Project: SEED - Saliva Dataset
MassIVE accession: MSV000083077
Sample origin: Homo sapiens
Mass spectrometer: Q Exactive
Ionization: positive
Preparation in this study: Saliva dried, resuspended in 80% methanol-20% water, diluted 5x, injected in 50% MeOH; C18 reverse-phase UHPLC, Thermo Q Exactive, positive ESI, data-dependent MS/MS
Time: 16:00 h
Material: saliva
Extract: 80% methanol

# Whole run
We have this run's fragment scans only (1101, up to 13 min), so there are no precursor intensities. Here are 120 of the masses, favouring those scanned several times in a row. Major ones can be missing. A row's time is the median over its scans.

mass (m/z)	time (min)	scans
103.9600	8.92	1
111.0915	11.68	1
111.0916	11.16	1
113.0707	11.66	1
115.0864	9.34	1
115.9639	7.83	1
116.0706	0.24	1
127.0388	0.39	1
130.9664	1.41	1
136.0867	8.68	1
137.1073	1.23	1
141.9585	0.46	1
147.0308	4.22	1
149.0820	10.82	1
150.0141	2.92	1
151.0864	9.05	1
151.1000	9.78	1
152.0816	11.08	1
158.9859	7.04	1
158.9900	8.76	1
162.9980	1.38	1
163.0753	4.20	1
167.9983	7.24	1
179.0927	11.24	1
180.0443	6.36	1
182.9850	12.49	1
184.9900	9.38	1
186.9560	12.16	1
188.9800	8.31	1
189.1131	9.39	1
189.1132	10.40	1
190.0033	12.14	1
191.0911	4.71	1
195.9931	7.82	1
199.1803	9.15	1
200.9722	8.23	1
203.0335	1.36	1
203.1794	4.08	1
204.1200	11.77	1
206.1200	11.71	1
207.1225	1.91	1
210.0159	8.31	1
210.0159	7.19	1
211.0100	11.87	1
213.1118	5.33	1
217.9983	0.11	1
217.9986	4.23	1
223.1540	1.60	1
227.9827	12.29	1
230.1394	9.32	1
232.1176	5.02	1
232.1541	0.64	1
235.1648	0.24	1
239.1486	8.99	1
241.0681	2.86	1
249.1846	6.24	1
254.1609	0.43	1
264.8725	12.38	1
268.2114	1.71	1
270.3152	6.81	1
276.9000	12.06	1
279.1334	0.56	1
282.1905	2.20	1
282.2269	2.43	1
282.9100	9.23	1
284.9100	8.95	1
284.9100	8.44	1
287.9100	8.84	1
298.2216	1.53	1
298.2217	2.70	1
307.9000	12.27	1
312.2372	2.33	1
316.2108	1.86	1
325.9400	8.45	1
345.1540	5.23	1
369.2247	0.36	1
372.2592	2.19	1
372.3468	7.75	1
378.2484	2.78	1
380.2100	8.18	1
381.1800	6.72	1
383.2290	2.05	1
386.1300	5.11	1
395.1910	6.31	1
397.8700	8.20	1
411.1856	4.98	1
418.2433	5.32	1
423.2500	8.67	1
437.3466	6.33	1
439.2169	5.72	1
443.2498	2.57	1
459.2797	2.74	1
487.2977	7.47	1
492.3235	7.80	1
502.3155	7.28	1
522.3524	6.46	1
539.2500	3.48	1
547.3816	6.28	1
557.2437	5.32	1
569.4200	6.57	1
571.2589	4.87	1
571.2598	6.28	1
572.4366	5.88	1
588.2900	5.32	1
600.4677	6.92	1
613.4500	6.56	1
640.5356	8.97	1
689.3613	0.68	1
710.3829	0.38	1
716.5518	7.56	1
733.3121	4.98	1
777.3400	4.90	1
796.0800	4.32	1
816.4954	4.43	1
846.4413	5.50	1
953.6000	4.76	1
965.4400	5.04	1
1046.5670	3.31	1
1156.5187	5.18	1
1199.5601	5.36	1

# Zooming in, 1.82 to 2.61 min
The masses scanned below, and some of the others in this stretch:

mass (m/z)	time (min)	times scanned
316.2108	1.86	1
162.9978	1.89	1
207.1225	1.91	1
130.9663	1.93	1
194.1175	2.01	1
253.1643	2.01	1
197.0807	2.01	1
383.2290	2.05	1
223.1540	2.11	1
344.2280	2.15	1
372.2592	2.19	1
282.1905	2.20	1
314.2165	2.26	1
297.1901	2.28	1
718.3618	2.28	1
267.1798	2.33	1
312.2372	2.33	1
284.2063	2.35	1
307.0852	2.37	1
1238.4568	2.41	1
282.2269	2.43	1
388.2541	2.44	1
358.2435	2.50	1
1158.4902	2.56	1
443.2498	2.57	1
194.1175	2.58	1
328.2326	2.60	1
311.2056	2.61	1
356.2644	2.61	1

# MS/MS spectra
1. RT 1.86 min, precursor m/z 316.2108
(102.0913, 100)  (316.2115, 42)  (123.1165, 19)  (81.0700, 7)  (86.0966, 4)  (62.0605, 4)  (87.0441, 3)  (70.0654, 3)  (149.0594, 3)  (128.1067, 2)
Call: Likely formula C16H29NO5 ([M+H]+, ion C16H30NO5+). Estimated probability 0.97. Likely class: Fatty Acyls.
Fragment ions:
  316.2115 precursor
  123.1165 C9H15+ (loss of C7H15NO5)
  102.0913 C5H12NO+
  81.0700 C6H9+
Chance of each structure for C16H29NO5 [M+H]+:
  COC(=O)CCC(=O)OCCN1C(C)(C)CC(O)CC1(C)C (0.10)
  CC1(C)CC(OC(=O)CCCC(=O)O)CC(C)(C)N1CCO (in silico) (0.04)
  COC(=O)CCC(=O)OC1CC(C)(C)N(CCO)C(C)(C)C1 (in silico) (0.04)
  other (0.82)

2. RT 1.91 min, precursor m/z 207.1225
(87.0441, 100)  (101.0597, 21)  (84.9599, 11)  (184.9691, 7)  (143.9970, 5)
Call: Likely formula C9H18O5 ([M+H]+, ion C9H19O5+). Estimated probability 0.97.
Fragment ions:
  101.0597 C5H9O2+ (loss of C4H10O3)
  87.0441 C4H7O2+ (loss of C5H12O3)

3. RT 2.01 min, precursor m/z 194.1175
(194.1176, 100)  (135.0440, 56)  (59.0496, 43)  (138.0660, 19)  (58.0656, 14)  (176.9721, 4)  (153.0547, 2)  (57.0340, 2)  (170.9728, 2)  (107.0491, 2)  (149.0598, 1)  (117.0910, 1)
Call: Ion formula C11H16NO2+; adduct and structure open. Estimated probability 1.00.
Fragment ions:
  194.1176 precursor
  135.0440 C8H7O2+ (loss of C3H9N)
  59.0496 C3H7O+ (loss of C8H9NO)
  58.0656 C3H8N+ (loss of C8H8O2)
Chance of each structure for C11H16NO2 [M]+:
  (4-carboxyphenyl)methyl-trimethylazanium, C[N+](C)(C)Cc1ccc(C(=O)O)cc1 (0.33)
  other (0.67)

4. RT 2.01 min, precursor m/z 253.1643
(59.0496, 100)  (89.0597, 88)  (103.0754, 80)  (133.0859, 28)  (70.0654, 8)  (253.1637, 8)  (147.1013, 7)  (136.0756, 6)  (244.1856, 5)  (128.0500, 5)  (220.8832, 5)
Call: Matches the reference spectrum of 2,5,8,11,14-Pentaoxahexadecan-16-ol. Formula C11H24O6, ion [M+H]+, structure COCCOCCOCCOCCOCCO. (Organic oxygen compounds / Organooxygen compounds).
Fragment ions:
  253.1637 precursor
  147.1013 C7H15O3+ (loss of C4H10O3)
  133.0859 C6H13O3+ (loss of C5H12O3)
  103.0754 C5H11O2+ (loss of C6H14O4)
  89.0597 C4H9O2+ (loss of C7H16O4)
  59.0496 C3H7O+ (loss of C8H18O5)

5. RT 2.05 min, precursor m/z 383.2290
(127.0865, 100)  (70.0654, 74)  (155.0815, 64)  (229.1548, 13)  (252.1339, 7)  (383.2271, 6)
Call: Likely formula C18H30N4O5 ([M+H]+, ion C18H31N4O5+). Estimated probability 1.00. Likely class: Polypeptides.
Fragment ions:
  383.2271 precursor
  252.1339 C12H18N3O3+ (loss of C6H13NO2)
  229.1548 C11H21N2O3+ (loss of C7H10N2O2)
  155.0815 C7H11N2O2+
  127.0865 C6H11N2O+
  70.0654 C4H8N+
Chance of each structure for C18H30N4O5 [M+H]+:
  CC(C)CC(NC(=O)C1CCCN1C(=O)C1CCCN1C(=O)CN)C(=O)O (in silico) (0.10)
  CCC(C)C(NC(=O)C1CCCN1C(=O)C1CCCN1C(=O)CN)C(=O)O (in silico) (0.06)
  other (0.84)

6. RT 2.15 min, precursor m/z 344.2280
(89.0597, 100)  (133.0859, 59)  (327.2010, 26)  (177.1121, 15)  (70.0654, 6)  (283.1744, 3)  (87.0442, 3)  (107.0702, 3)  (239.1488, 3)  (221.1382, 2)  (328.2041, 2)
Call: heptaethylene glycol, OCCOCCOCCOCCOCCOCCOCCO; C14H30O8, [M+NH4]+. No standard was run. Estimated probability 0.96. Likely class: Organooxygen compounds.
Fragment ions:
  327.2010 C14H31O8+ (loss of NH3)
  177.1121 C8H17O4+
  133.0859 C6H13O3+
  89.0597 C4H9O2+
Chance of each structure for C14H30O8 [M+NH4]+:
  heptaethylene glycol, OCCOCCOCCOCCOCCOCCOCCO (0.96)
  other (0.04)

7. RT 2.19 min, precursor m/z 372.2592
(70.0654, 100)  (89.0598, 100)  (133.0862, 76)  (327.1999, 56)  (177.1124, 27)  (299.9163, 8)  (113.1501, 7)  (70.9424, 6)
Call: Tentative composition C16H38NO8+. Estimated probability 0.87. Likely class: Organooxygen compounds.
Fragment ions:
  327.1999 C14H31O8+ (loss of C2H7N)
  177.1124 C8H17O4+
  133.0862 C6H13O3+
  89.0598 C4H9O2+

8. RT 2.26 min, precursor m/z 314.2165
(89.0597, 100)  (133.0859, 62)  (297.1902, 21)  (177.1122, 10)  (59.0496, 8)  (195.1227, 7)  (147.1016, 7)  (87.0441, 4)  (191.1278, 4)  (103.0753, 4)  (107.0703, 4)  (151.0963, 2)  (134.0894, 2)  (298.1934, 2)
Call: Likely formula C13H28O7 ([M+NH4]+, ion C13H32NO7+). Estimated probability 1.00. Likely class: Organooxygen compounds.
Fragment ions:
  297.1902 C13H29O7+ (loss of NH3)
  195.1227 C8H19O5+ (loss of C5H13NO2)
  147.1016 C7H15O3+
  133.0859 C6H13O3+
  89.0597 C4H9O2+
  87.0441 C4H7O2+
  59.0496 C3H7O+

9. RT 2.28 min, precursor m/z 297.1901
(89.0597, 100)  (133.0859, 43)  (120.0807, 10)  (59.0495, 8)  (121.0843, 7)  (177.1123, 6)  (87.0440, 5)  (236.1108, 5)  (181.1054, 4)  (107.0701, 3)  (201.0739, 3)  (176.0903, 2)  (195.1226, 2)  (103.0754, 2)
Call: Elutes with scan 8, and the two masses fit one molecule, C13H28O7, as [M+NH4]+ there and [M+H]+ here. That would make the ion C13H29O7+.
Fragment ions:
  195.1226 C8H19O5+ (loss of C5H10O2)
  177.1123 C8H17O4+ (loss of C5H12O3)
  133.0859 C6H13O3+ (loss of C7H16O4)
  107.0701 C4H11O3+ (loss of C9H18O4)
  103.0754 C5H11O2+ (loss of C8H18O5)
  89.0597 C4H9O2+
  87.0440 C4H7O2+
  59.0495 C3H7O+

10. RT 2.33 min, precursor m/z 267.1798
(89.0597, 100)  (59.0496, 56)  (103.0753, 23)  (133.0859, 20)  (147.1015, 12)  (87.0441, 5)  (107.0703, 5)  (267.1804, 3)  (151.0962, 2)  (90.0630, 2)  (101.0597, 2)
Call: Ion formula C12H27O6+; adduct and structure open. Estimated probability 1.00. Likely class: Organooxygen compounds.
Fragment ions:
  267.1804 precursor
  147.1015 C7H15O3+ (loss of C5H12O3)
  133.0859 C6H13O3+ (loss of C6H14O3)
  107.0703 C4H11O3+ (loss of C8H16O3)
  103.0753 C5H11O2+ (loss of C7H16O4)
  89.0597 C4H9O2+ (loss of C8H18O4)
  87.0441 C4H7O2+
  59.0496 C3H7O+

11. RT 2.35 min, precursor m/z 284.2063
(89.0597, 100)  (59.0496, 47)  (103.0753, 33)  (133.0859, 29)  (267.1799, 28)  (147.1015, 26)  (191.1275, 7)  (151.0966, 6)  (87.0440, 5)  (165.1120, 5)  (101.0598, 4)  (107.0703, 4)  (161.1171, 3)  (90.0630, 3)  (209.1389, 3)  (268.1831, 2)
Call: Likely formula C12H26O6 ([M+NH4]+, ion C12H30NO6+). Estimated probability 1.00. Likely class: Organooxygen compounds.
Fragment ions:
  267.1799 C12H27O6+ (loss of NH3)
  191.1275 C9H19O4+
  165.1120 C7H17O4+ (loss of C5H13NO2)
  151.0966 C6H15O4+ (loss of C6H15NO2)
  147.1015 C7H15O3+
  133.0859 C6H13O3+
  103.0753 C5H11O2+
  89.0597 C4H9O2+
  87.0440 C4H7O2+
  59.0496 C3H7O+
Chance of each structure for C12H26O6 [M+NH4]+:
  CC(CO)OCC(C)OCCOCCOCCO (in silico) (0.05)
  CC(O)COC(C)COCCOCCOCCO (in silico) (0.05)
  COCCOCCOCCOCCOC(C)CO (0.03)
  other (0.87)

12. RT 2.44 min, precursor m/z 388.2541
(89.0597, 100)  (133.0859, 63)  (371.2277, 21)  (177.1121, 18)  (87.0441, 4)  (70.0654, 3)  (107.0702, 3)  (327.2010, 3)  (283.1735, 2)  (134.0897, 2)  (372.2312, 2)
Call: Octaethylene glycol, OCCOCCOCCOCCOCCOCCOCCOCCO; C16H34O9, [M+NH4]+. No standard was run. Estimated probability 0.90. Likely class: Organooxygen compounds.
Fragment ions:
  371.2277 C16H35O9+ (loss of NH3)
  177.1121 C8H17O4+
  133.0859 C6H13O3+
  89.0597 C4H9O2+
  87.0441 C4H7O2+
Chance of each structure for C16H34O9 [M+NH4]+:
  Octaethylene glycol, OCCOCCOCCOCCOCCOCCOCCOCCO (0.90)
  other (0.10)

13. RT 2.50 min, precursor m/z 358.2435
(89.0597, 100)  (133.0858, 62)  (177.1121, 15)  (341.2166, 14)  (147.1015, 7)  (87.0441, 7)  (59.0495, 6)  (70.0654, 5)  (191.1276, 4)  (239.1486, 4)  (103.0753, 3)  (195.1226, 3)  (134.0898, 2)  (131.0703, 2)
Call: Likely formula C15H32O8 ([M+NH4]+, ion C15H36NO8+). Estimated probability 1.00. Likely class: Organooxygen compounds.
Fragment ions:
  341.2166 C15H33O8+ (loss of NH3)
  177.1121 C8H17O4+
  147.1015 C7H15O3+
  133.0858 C6H13O3+
  89.0597 C4H9O2+
  87.0441 C4H7O2+
  59.0495 C3H7O+

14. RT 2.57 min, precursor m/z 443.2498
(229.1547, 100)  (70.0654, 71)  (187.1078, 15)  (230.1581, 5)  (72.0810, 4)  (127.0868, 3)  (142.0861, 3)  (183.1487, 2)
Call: Likely formula C20H34N4O7 ([M+H]+, ion C20H35N4O7+). Estimated probability 1.00.
Fragment ions:
  229.1547 C11H21N2O3+
  187.1078 C8H15N2O3+
  72.0810 C4H10N+
  70.0654 C4H8N+
Chance of each structure for C20H34N4O7 [M+H]+:
  CC(C)CC(NC(=O)C1CCCN1C(=O)C(NC(=O)C(N)CC(=O)O)C(C)C)C(=O)O (in silico) (0.07)
  CCC(C)C(NC(=O)C1CCCN1C(=O)C(NC(=O)C(N)CC(=O)O)C(C)C)C(=O)O (in silico) (0.04)
  other (0.89)

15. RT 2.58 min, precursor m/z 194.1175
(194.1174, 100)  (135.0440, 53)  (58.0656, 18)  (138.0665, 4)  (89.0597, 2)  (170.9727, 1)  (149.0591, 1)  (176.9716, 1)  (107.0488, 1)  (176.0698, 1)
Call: Ion formula C11H16NO2+; adduct and structure open. Possibly formed in the source. Estimated probability 1.00.
Fragment ions:
  194.1174 precursor
  135.0440 C8H7O2+ (loss of C3H9N)
  58.0656 C3H8N+ (loss of C8H8O2)

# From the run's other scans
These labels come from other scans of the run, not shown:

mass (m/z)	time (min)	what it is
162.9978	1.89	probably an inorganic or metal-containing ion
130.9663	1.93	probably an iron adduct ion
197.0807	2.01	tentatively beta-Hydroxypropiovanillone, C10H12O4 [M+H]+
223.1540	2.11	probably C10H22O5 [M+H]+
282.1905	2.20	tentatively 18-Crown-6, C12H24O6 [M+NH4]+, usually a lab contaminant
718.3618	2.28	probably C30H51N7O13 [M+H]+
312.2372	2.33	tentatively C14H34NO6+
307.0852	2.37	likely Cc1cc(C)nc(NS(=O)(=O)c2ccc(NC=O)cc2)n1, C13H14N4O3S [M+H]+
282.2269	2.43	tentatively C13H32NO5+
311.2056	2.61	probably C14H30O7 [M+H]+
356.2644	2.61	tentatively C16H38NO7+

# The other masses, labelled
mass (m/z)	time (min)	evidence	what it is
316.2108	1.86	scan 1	probably C16H29NO5 [M+H]+
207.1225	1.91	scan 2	probably C9H18O5 [M+H]+
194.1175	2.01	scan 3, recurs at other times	C11H16NO2+ (perhaps background, or a peak's tail)
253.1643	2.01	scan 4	putatively 2,5,8,11,14-Pentaoxahexadecan-16-ol, C11H24O6 [M+H]+, usually a lab contaminant
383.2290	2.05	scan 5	probably C18H30N4O5 [M+H]+
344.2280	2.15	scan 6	heptaethylene glycol, C14H30O8 [M+NH4]+, usually a lab contaminant
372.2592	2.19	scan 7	tentatively C16H38NO8+
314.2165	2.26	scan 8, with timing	probably [M+NH4]+ of the molecule that gives 297.1901 (C13H28O7)
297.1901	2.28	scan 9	probably C13H28O7 [M+H]+
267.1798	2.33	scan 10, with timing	probably [M+H]+ of the molecule that gives 284.2063 (C12H26O6)
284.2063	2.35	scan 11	probably C12H26O6 [M+NH4]+
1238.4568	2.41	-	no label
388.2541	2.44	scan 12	Octaethylene glycol, C16H34O9 [M+NH4]+, usually a lab contaminant
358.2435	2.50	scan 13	probably C15H32O8 [M+NH4]+
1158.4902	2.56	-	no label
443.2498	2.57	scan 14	probably C20H34N4O7 [M+H]+
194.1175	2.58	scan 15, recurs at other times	C11H16NO2+ (perhaps background, or a peak's tail)
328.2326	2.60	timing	probably [M+NH4]+ of the molecule that gives 311.2056 (C14H30O7)

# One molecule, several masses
- At 2.28 min, 2 masses probably come from one molecule, C13H28O7: 297.1901 [M+H]+ and 314.2165 [M+NH4]+.
- At 2.35 min, 2 masses probably come from one molecule, C12H26O6: 284.2063 [M+NH4]+ and 267.1798 [M+H]+.
- At 2.61 min, 2 masses probably come from one molecule, C14H30O7: 311.2056 [M+H]+ and 328.2326 [M+NH4]+.